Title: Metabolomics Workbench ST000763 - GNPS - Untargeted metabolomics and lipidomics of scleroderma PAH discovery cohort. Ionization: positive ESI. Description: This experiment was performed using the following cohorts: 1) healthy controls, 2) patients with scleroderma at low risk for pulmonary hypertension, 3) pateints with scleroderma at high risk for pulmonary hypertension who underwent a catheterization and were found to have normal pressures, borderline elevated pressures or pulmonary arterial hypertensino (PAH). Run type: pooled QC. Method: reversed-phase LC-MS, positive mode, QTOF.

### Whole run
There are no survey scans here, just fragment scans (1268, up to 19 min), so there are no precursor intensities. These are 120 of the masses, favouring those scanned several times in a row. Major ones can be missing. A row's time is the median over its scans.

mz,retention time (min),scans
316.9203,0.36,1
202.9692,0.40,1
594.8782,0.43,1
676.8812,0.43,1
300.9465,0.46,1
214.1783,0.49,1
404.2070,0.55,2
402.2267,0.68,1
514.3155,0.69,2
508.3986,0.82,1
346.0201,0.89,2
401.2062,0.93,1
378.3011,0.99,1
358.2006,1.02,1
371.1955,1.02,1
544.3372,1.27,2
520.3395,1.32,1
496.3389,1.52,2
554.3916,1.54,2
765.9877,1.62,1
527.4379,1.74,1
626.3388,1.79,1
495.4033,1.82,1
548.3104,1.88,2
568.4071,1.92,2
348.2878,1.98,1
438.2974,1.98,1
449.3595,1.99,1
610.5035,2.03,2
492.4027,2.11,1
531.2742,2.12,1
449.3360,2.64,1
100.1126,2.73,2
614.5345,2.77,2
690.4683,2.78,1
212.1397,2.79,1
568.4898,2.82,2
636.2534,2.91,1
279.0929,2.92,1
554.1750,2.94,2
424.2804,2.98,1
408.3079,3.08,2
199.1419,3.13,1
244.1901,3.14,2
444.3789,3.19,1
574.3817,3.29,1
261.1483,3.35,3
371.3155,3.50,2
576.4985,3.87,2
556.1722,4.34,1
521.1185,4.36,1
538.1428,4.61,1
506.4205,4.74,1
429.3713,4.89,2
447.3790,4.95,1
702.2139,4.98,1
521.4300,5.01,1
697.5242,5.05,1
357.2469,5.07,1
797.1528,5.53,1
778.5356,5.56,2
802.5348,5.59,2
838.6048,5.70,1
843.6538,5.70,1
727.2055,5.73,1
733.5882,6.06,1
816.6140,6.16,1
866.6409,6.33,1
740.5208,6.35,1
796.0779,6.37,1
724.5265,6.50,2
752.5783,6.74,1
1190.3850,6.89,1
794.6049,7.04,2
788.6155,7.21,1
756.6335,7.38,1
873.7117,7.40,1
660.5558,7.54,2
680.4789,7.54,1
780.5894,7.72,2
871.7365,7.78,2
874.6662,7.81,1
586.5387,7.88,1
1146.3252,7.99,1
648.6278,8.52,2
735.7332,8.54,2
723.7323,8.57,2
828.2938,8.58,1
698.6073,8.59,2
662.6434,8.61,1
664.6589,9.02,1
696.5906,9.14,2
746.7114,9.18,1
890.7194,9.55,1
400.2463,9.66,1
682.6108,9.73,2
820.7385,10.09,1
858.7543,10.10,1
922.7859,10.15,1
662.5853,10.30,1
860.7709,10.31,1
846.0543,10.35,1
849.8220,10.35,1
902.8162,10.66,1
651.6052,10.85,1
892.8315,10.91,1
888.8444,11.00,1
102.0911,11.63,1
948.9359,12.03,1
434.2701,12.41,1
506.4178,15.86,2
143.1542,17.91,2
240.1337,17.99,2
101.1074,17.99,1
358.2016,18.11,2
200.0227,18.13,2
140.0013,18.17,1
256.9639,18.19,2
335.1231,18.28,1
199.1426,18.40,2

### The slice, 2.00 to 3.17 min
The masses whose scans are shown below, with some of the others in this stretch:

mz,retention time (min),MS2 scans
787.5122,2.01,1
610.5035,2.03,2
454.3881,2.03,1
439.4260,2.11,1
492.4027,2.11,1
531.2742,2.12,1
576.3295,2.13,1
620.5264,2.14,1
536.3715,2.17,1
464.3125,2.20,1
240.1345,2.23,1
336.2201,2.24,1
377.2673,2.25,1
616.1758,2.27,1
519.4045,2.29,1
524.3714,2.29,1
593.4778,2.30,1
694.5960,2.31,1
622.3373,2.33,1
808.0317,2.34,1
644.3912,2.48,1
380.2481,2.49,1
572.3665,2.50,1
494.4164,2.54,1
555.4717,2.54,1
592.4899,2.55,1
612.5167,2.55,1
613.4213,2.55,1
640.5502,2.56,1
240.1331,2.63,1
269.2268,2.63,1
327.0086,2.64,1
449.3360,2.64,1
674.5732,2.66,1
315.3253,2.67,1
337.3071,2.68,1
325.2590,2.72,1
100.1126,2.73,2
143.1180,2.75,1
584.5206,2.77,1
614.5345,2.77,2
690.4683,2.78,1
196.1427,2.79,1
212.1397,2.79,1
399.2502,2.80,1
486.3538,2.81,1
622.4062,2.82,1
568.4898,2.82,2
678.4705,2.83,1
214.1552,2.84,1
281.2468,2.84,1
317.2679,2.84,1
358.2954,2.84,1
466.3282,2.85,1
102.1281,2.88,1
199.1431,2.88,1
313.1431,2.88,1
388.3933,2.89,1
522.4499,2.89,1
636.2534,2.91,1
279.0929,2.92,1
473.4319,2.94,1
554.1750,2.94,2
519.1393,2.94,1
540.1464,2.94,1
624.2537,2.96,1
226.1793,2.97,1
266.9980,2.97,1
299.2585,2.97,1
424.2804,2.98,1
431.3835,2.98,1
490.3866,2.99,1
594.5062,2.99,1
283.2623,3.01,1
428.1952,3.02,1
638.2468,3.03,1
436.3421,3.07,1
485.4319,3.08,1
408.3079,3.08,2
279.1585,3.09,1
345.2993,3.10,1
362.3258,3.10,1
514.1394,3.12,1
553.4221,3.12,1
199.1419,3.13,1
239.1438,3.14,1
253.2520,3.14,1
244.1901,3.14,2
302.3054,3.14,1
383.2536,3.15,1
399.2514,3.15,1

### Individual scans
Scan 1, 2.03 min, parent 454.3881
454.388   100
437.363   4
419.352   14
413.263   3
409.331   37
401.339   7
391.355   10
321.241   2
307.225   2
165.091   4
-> Precursor ion composition C27H52NO4+; no structure assigned.
Peaks:
  m/z 165.091 C10H13O2+
  m/z 391.355 C26H47O2+ (loss of CH5NO2)
  m/z 401.339 C27H45O2+ (loss of 2 H2O + NH3)
  m/z 409.331 C25H45O4+ (loss of C2H7N)
  m/z 419.352 C27H47O3+ (loss of H2O + NH3)
  m/z 437.363 C27H49O4+ (loss of NH3)
  m/z 454.388 C27H52NO4+ precursor

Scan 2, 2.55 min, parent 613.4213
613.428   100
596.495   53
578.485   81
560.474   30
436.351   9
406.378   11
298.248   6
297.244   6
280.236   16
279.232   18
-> Composition C36H62KO5+; not identified further. This ion alone may not settle the call. Much of the strong signal is not assigned to this ion.

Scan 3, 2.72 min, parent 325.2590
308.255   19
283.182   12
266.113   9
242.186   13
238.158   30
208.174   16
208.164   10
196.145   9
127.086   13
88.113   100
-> Fragments with one fitting formula: 88.113 C5H14N+.

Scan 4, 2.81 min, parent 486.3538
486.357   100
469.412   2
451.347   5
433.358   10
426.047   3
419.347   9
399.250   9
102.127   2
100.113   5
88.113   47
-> Best ion formula, uncertain: C28H49NNaO4+. This ion alone may not settle the call. Estimated probability 0.54.
Peaks:
  m/z 88.113 C5H14N+
  m/z 100.113 C6H14N+
  m/z 102.127 C6H16N+
  m/z 399.250 C23H36NaO4+ (loss of C5H13N)
  m/z 433.358 C27H47NO3+•
  m/z 486.357 C28H49NNaO4+ precursor

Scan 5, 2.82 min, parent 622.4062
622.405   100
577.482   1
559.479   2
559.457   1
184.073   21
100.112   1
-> Likely the lipid PC 23:1;O (C31H60NO9P, [M+H]+). Estimated probability 0.81.
Peaks:
  m/z 100.112 C6H14N+
  m/z 184.073 C5H15NO4P+
  m/z 622.405 C31H61NO9P+ precursor

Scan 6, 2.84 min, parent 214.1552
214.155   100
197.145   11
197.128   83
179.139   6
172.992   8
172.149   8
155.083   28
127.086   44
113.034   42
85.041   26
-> Ion C10H20N3O2+, likely [M+H]+ of C10H19N3O2; structure open. This scan alone may not settle the call. Estimated probability 0.76.
Peaks:
  m/z 85.041 C3H5N2O+
  m/z 113.034 C4H5N2O2+
  m/z 197.128 C10H17N2O2+ (loss of NH3)
  m/z 214.155 C10H20N3O2+ precursor

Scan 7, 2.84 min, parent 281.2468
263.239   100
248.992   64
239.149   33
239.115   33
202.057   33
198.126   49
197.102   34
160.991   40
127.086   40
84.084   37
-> Not annotated.

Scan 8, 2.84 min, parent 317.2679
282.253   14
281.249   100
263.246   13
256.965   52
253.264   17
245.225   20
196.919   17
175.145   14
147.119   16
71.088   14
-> Ion C18H37O4+, likely [M+H]+ of C18H36O4; structure open.

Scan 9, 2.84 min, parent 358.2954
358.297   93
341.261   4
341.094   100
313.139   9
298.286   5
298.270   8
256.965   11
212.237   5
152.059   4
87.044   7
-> Best ion formula, uncertain: C20H40NO4+. This ion alone may not settle the call.

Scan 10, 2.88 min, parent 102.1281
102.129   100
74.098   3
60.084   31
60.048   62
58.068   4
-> Best ion formula, uncertain: C6H16N+.

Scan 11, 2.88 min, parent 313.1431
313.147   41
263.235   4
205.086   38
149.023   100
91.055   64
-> Likely Benzyl butyl phthalate, CCCCOC(=O)c1ccccc1C(=O)OCc1ccccc1 or a close isomer (C19H20O4, [M+H]+). Estimated probability 0.80. Class: Benzene and substituted derivatives.
Peaks:
  m/z 91.055 C7H7+
  m/z 149.023 C8H5O3+
  m/z 205.086 C12H13O3+
  m/z 313.147 C19H21O4+ precursor
Ranked candidates for C19H20O4 [M+H]+:
  Benzyl butyl phthalate, CCCCOC(=O)c1ccccc1C(=O)OCc1ccccc1 (0.44)
  not listed (0.56)

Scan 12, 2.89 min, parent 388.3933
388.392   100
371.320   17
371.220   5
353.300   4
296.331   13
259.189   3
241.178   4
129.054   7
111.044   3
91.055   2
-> Composition C27H50N+; not identified further.

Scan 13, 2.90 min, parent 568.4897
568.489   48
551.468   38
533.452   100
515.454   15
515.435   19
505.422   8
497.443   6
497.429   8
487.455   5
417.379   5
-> Best ion formula, uncertain: C34H66NO5+. This scan alone may not settle the call.

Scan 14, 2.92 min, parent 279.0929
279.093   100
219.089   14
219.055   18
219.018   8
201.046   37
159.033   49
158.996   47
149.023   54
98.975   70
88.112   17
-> Composition C18H16OP+; not identified further. Much of the strong signal is not assigned to this ion.

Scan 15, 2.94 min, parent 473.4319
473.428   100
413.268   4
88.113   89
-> Fragments with one fitting formula: 88.113 C5H14N+. Formula candidates: C27H57N2O4+ 0.28.

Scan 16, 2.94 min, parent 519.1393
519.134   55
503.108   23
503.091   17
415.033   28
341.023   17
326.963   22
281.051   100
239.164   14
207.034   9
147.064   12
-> Reads as siloxane background ion. Estimated probability 0.95.

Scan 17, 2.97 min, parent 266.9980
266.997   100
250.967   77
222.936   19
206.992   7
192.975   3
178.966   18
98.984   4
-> Reads as inorganic or metal-containing ion. Estimated probability 0.80.

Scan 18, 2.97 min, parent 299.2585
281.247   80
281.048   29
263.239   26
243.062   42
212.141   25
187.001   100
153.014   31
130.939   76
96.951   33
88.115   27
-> Losses from the precursor: 2 H2O to 263.239.

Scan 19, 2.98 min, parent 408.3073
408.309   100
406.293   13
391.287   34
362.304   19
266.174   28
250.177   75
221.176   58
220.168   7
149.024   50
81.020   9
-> Best ion formula, uncertain: C24H42NO4+. This scan alone may not settle the call. Estimated probability 0.50.
Peaks:
  m/z 149.024 C8H5O3+
  m/z 221.176 C11H25O4+
  m/z 362.304 C23H40NO2+ (loss of CH2O2)
  m/z 391.287 C24H39O4+ (loss of NH3)
  m/z 408.309 C24H42NO4+ precursor

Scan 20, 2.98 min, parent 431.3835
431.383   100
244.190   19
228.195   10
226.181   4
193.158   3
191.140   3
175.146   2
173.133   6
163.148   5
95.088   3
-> Fragments with one fitting formula: 173.133 C13H17+, 163.148 C12H19+.

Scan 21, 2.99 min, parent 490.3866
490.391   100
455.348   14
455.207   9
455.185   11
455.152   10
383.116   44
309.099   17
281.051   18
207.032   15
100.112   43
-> Best ion formula, uncertain: C30H52NO4+. This scan alone may not settle the call.

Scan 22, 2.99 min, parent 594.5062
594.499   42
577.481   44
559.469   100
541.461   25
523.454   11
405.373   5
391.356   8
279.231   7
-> Ion C36H68NO5+, likely [M+NH4]+ of C36H64O5; structure open. Estimated probability 0.86.
Peaks:
  m/z 279.231 C18H31O2+
  m/z 391.356 C26H47O2+
  m/z 405.373 C27H49O2+
  m/z 523.454 C36H59O2+
  m/z 541.461 C36H61O3+ (loss of 2 H2O + NH3)
  m/z 559.469 C36H63O4+ (loss of H2O + NH3)
  m/z 577.481 C36H65O5+ (loss of NH3)

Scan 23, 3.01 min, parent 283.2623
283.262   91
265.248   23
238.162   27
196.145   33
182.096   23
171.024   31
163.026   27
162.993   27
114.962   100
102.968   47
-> Best ion formula, uncertain: C18H35O2+. May be an in-source fragment.

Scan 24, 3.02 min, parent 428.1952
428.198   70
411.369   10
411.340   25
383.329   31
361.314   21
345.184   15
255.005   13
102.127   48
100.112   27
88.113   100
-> Fragments with one fitting formula: 102.127 C6H16N+, 100.112 C6H14N+, 88.113 C5H14N+.

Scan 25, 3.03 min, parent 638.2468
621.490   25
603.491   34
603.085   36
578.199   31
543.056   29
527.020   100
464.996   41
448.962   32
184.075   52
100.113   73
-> Fragments with one fitting formula: 100.113 C6H14N+.

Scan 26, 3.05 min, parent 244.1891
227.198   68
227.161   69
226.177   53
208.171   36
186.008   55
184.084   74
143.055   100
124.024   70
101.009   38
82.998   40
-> No annotation.

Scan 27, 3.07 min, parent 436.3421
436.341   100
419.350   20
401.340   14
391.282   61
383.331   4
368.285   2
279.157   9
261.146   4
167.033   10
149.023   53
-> Best ion formula, uncertain: C26H46NO4+. This scan alone may not settle the call.

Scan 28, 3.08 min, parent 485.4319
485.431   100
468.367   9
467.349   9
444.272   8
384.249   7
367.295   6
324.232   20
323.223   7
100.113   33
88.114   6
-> Best ion formula, uncertain: C28H57N2O4+. This scan alone may not settle the call.

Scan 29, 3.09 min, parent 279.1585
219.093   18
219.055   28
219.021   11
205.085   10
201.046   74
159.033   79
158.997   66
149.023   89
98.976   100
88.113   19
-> Likely calcium adduct ion: CaC10H27N2O4+. Estimated probability 0.73.

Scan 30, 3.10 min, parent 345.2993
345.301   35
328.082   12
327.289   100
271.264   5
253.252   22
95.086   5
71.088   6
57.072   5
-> Tentatively the lipid MG 17:0 (C20H40O4, [M+H]+). Estimated probability 0.62.
Peaks:
  m/z 95.086 C7H11+
  m/z 253.252 C17H33O+ (loss of C3H8O3)
  m/z 271.264 C17H35O2+ (loss of C3H6O2)
  m/z 327.289 C20H39O3+ (loss of H2O)
  m/z 345.301 C20H41O4+ precursor

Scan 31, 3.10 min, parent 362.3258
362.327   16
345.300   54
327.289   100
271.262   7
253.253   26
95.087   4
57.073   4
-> Comes out with scan 30, and together they fit one molecule, C20H40O4, as [M+H]+ there and [M+NH4]+ here. Likely the lipid MG 17:0 (C20H40O4, [M+NH4]+). Estimated probability 0.83.
Peaks:
  m/z 95.087 C7H11+
  m/z 253.253 C17H33O+
  m/z 271.262 C17H35O2+ (loss of C3H9NO2)
  m/z 327.289 C20H39O3+ (loss of H2O + NH3)
  m/z 345.300 C20H41O4+ (loss of NH3)
  m/z 362.327 C20H44NO4+ precursor

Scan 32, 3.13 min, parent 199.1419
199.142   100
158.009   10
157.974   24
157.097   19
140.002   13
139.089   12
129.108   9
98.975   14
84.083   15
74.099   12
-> Unassigned.

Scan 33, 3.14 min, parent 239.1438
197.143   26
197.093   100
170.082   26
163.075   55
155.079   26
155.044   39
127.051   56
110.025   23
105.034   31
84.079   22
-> No confident match or formula.

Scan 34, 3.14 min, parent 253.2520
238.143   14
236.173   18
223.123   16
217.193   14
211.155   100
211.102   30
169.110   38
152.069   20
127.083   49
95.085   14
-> Best ion formula, uncertain: C17H33O+. May be an in-source fragment.

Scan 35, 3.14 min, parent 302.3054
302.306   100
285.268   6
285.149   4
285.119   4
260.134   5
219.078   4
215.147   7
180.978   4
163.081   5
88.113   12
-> Composition C18H40NO2+; not identified further.

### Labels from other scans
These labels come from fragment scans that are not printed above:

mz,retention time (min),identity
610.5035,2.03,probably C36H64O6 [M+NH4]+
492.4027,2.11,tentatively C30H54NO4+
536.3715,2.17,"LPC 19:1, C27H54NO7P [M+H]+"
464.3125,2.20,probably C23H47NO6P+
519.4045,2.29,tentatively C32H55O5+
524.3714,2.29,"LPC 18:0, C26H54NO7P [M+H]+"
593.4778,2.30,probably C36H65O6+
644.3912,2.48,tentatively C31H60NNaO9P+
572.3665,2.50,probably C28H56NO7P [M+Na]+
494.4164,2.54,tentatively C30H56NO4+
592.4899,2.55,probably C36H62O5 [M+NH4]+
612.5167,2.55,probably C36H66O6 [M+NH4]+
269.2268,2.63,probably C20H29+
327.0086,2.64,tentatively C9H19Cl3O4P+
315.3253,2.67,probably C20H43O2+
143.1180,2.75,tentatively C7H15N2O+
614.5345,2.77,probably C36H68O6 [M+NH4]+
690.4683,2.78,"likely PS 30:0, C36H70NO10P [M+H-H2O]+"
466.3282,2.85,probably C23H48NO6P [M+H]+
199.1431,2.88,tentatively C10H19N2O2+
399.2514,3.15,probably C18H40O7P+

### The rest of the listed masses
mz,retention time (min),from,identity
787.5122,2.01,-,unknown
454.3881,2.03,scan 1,C27H52NO4+
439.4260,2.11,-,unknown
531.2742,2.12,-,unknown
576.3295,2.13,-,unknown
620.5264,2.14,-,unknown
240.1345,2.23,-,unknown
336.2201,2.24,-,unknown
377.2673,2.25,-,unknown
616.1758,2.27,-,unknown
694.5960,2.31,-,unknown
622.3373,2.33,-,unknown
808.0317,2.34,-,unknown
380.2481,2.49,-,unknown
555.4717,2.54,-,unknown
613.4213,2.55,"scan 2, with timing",probably [M+K]+ of the molecule that gives 592.4899 (C36H62O5)
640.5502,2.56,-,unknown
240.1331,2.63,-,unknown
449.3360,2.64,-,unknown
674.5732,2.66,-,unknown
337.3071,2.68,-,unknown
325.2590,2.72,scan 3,unknown
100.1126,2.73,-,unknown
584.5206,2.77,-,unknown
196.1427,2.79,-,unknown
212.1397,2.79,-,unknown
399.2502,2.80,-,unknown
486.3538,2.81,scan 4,tentatively C28H49NNaO4+
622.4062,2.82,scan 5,"likely PC 23:1;O, C31H60NO9P [M+H]+"
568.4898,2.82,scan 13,tentatively C34H66NO5+
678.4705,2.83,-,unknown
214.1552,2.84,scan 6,probably C10H19N3O2 [M+H]+
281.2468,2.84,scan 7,unknown
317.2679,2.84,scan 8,probably C18H36O4 [M+H]+
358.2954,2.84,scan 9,tentatively C20H40NO4+
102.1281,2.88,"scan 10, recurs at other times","tentatively C6H16N+ (perhaps background, or a peak's tail)"
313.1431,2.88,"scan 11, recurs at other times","likely Benzyl butyl phthalate or an isomer, C19H20O4 [M+H]+, usually a lab contaminant (perhaps background, or a peak's tail)"
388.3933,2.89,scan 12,probably C27H50N+
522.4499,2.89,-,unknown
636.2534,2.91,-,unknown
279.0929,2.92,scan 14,probably C18H16OP+ (the spectrum may be mixed)
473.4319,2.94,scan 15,unknown
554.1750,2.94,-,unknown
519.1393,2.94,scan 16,probably a siloxane background ion
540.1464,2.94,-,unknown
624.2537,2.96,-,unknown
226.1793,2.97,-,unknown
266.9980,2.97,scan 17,probably an inorganic or metal-containing ion
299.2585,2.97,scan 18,unknown
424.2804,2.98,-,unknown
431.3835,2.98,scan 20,unknown
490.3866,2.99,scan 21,tentatively C30H52NO4+
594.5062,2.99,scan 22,probably C36H64O5 [M+NH4]+
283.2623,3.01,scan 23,tentatively C18H35O2+
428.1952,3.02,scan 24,unknown
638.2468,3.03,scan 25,unknown
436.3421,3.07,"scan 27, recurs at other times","tentatively C26H46NO4+ (perhaps background, or a peak's tail)"
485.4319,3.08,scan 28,tentatively C28H57N2O4+
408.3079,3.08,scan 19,tentatively C24H42NO4+
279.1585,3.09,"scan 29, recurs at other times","probably a calcium adduct ion (perhaps background, or a peak's tail)"
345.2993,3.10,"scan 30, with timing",probably [M+H]+ of the molecule that gives 362.3258 (likely MG 17:0)
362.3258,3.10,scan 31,"likely MG 17:0, C20H40O4 [M+NH4]+"
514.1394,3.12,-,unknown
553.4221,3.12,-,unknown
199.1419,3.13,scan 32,unknown
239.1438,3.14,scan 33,unknown
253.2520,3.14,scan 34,tentatively C17H33O+
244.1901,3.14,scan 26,unknown
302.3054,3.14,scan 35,probably C18H40NO2+
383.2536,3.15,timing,probably [M+K]+ of the molecule that gives 362.3258 (likely MG 17:0)

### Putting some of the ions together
- At 2.55 min, 2 masses probably come from one molecule, C36H62O5: 592.4899 [M+NH4]+ and 613.4213 [M+K]+.
- At 3.10 min, 3 masses probably come from one molecule, likely MG 17:0 (C20H40O4): 362.3258 [M+NH4]+, 345.2993 [M+H]+ and 383.2536 [M+K]+.